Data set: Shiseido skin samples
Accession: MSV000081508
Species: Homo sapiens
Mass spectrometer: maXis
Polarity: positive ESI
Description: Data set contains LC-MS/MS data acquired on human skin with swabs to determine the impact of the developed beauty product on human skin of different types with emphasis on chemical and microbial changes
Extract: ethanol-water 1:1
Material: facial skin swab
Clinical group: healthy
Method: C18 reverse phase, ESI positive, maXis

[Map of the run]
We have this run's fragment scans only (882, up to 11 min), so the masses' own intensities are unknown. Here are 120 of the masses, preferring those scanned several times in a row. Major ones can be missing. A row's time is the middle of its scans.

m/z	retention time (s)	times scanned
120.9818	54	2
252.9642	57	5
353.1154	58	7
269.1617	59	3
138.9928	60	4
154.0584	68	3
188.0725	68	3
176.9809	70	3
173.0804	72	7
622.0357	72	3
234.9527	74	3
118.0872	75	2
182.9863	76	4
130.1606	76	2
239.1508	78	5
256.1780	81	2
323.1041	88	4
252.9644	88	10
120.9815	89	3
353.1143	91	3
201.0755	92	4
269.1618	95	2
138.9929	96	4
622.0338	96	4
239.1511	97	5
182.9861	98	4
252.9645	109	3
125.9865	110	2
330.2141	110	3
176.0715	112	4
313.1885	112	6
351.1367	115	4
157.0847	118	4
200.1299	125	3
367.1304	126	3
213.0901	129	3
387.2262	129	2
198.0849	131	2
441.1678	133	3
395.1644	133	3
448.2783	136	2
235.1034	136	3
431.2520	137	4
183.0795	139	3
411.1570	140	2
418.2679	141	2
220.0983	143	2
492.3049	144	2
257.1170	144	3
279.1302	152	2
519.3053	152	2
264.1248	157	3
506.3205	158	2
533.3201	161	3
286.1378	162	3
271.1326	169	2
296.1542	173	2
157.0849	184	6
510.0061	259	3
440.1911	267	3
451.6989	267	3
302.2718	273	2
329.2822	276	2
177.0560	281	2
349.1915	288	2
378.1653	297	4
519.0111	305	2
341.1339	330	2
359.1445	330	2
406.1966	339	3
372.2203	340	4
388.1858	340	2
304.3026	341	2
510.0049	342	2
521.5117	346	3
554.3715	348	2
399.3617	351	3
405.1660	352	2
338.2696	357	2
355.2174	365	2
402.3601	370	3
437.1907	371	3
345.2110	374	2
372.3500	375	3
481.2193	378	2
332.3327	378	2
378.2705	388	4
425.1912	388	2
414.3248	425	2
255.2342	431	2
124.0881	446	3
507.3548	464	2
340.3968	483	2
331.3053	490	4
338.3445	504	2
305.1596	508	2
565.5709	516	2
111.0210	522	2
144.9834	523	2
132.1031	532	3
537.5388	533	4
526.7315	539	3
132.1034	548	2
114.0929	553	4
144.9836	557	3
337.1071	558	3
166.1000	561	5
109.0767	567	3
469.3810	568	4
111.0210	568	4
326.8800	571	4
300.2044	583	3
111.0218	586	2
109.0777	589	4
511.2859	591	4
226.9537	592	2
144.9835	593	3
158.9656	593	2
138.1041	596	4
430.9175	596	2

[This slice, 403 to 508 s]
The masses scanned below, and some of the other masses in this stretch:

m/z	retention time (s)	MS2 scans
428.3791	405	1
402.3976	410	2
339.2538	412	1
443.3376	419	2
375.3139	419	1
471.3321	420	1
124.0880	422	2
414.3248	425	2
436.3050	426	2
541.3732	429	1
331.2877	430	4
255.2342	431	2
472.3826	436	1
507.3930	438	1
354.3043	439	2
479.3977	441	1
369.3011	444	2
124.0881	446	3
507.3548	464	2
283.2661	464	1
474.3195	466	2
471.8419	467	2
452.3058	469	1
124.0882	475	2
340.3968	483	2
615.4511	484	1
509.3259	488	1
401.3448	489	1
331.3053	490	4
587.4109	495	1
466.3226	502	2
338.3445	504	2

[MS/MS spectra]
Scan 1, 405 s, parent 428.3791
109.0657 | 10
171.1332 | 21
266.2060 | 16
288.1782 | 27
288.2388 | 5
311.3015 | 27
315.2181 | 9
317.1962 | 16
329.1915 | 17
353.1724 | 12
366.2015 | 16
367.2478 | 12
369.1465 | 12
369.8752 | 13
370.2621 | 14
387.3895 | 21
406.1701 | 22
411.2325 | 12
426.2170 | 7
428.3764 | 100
Tentative composition C25H50NO4+. This scan alone may not settle the call. Some main peaks are unassigned, so the spectrum may be mixed.

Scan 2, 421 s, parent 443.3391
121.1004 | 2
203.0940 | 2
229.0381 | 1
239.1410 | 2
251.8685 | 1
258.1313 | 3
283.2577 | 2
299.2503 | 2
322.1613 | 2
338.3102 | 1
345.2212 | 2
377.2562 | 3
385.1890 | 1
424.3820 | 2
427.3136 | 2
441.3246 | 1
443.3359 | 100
Tentative composition C23H48NaO6+. Another ion of the same compound would help confirm this.

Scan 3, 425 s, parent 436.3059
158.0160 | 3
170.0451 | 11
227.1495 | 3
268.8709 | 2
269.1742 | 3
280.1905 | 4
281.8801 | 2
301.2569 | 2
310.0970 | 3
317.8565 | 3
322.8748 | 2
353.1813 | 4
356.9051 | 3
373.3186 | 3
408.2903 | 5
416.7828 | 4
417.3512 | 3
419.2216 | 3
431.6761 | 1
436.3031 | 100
The ion is C23H43NNaO5+. Another ion of the same compound would help confirm this.

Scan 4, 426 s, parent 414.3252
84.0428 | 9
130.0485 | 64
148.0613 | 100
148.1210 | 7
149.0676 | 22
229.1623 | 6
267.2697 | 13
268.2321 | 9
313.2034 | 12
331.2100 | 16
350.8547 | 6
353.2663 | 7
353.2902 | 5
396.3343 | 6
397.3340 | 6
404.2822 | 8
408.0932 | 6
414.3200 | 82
Likely Glu-C18:0, CCCCCCCCCCCCCCCCCC(=O)NC(CCC(=O)O)C(=O)O or a close isomer (C23H43NO5, [M+H]+). Estimated probability 0.84. Likely class: Carboxylic acids and derivatives.
Peaks: 414.3200 = precursor; 353.2663 = C21H37O4+ (loss of C2H7NO); 313.2034 = C17H29O5+ (loss of C6H15N); 267.2697 = C18H35O+ (loss of C5H9NO4); 148.0613 = C5H10NO4+; 130.0485 = C5H8NO3+; 84.0428 = C4H6NO+

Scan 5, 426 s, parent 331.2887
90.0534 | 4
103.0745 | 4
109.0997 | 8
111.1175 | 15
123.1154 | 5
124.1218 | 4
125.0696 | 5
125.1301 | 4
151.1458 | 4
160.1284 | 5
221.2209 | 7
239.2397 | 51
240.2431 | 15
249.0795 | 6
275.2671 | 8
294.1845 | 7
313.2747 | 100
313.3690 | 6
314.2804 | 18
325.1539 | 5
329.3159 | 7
A weak lead: MG 16:0, C19H38O4, [M+H]+. This scan alone may not settle the call. Estimated probability 0.60.
Peaks: 313.2747 = C19H37O3+ (loss of H2O); 239.2397 = C16H31O+ (loss of C3H8O3); 123.1154 = C9H15+; 111.1175 = C8H15+; 109.0997 = C8H13+; 103.0745 = C5H11O2+

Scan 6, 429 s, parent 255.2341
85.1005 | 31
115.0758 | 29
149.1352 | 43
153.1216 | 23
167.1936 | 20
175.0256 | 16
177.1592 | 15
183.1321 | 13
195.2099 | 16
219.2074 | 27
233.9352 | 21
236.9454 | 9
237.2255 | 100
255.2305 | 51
The ion is C16H31O2+. This scan alone may not settle the call.

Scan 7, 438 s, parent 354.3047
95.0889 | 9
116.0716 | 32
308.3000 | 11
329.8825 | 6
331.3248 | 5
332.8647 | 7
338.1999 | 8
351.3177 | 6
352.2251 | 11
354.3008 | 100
Tentative composition C21H40NO3+. This scan alone may not settle the call.

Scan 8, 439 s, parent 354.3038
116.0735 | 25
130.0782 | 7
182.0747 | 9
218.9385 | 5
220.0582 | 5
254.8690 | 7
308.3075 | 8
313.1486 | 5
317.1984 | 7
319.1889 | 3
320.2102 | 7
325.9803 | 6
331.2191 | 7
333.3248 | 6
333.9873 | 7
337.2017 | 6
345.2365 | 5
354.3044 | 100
Tentative composition C21H40NO3+. This scan alone may not settle the call.

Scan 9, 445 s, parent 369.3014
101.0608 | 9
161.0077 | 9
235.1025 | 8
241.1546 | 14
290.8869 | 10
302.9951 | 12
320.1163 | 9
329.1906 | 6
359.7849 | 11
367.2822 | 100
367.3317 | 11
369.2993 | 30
Tentative composition C22H41O4+. This scan alone may not settle the call.

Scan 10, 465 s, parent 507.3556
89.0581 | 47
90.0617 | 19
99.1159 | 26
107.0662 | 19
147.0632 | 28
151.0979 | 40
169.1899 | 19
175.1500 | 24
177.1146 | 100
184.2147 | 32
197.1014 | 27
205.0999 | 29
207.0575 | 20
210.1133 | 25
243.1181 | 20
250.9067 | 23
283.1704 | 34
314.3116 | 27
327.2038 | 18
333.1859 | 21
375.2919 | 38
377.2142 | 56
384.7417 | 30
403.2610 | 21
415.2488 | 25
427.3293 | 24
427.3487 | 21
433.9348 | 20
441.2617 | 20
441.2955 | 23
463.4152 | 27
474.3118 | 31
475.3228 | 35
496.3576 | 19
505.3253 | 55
Small ions: 99.1159 C7H15+, 89.0581 C4H9O2+.

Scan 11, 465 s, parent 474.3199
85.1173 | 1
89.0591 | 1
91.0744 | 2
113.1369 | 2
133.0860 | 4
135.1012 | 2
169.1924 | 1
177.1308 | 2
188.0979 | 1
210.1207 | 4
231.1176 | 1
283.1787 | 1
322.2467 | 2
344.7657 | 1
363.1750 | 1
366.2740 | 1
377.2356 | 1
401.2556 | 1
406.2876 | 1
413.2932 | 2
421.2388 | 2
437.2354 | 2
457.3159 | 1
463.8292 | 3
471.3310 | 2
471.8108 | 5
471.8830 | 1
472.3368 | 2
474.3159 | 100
Small ions: 135.1012 C6H15O3+, 91.0744 C4H11O2+, 89.0591 C4H9O2+.

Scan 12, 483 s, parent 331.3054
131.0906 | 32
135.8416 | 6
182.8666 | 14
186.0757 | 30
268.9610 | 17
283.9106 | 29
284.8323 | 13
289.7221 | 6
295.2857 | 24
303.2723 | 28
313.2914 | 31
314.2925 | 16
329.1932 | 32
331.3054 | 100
Neutral losses: C2H4 to 303.2723, 2 H2O to 295.2857.

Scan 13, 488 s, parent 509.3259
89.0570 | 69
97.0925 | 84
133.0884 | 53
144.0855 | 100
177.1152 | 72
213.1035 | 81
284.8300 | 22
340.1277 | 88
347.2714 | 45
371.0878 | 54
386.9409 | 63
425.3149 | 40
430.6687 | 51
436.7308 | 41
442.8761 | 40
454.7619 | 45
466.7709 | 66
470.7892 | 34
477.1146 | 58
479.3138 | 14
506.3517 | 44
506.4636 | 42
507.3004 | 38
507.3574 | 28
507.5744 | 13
Neutral losses: CH2O to 479.3138, C6H10O5 to 347.2714.

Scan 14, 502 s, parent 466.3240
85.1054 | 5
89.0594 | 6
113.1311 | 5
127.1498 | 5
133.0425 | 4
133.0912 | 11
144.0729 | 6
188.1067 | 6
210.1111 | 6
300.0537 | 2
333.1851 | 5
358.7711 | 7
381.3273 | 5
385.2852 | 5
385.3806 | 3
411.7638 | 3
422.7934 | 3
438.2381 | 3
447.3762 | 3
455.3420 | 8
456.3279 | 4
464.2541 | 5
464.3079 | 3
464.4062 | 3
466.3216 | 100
Small ions: 127.1498 C9H19+, 113.1311 C8H17+, 89.0594 C4H9O2+.

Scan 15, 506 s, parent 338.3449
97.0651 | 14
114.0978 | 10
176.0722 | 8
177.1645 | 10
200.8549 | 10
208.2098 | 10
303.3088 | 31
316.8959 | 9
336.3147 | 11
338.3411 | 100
The ion is C22H44NO+. This scan alone may not settle the call.

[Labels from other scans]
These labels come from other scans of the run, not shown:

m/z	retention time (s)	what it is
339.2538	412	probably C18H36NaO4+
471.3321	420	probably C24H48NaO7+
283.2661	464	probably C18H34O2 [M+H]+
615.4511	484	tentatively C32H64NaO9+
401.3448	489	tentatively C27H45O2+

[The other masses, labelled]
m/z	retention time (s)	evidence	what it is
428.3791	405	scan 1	tentatively C25H50NO4+ (the spectrum may be mixed)
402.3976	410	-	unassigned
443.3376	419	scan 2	tentatively C23H48NaO6+
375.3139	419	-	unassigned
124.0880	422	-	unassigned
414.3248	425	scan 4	likely Glu-C18:0 or an isomer, C23H43NO5 [M+H]+
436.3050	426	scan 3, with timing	probably [M+Na]+ of the molecule that gives 414.3248 (likely Glu-C18:0 or an isomer)
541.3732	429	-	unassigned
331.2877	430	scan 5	tentatively MG 16:0, C19H38O4 [M+H]+
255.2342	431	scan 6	probably C16H31O2+
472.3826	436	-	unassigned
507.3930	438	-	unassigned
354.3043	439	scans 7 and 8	tentatively C21H40NO3+
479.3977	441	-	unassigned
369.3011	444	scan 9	tentatively C22H41O4+
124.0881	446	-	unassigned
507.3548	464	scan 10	unassigned
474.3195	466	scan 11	unassigned
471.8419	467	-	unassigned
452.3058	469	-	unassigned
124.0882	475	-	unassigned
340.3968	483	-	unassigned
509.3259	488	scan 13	unassigned
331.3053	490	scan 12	unassigned
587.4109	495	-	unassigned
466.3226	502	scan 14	unassigned
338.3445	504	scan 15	probably C22H44NO+

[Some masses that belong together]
- At 425 s, 2 masses probably come from one molecule, likely Glu-C18:0 or an isomer (C23H43NO5): 414.3248 [M+H]+ and 436.3050 [M+Na]+.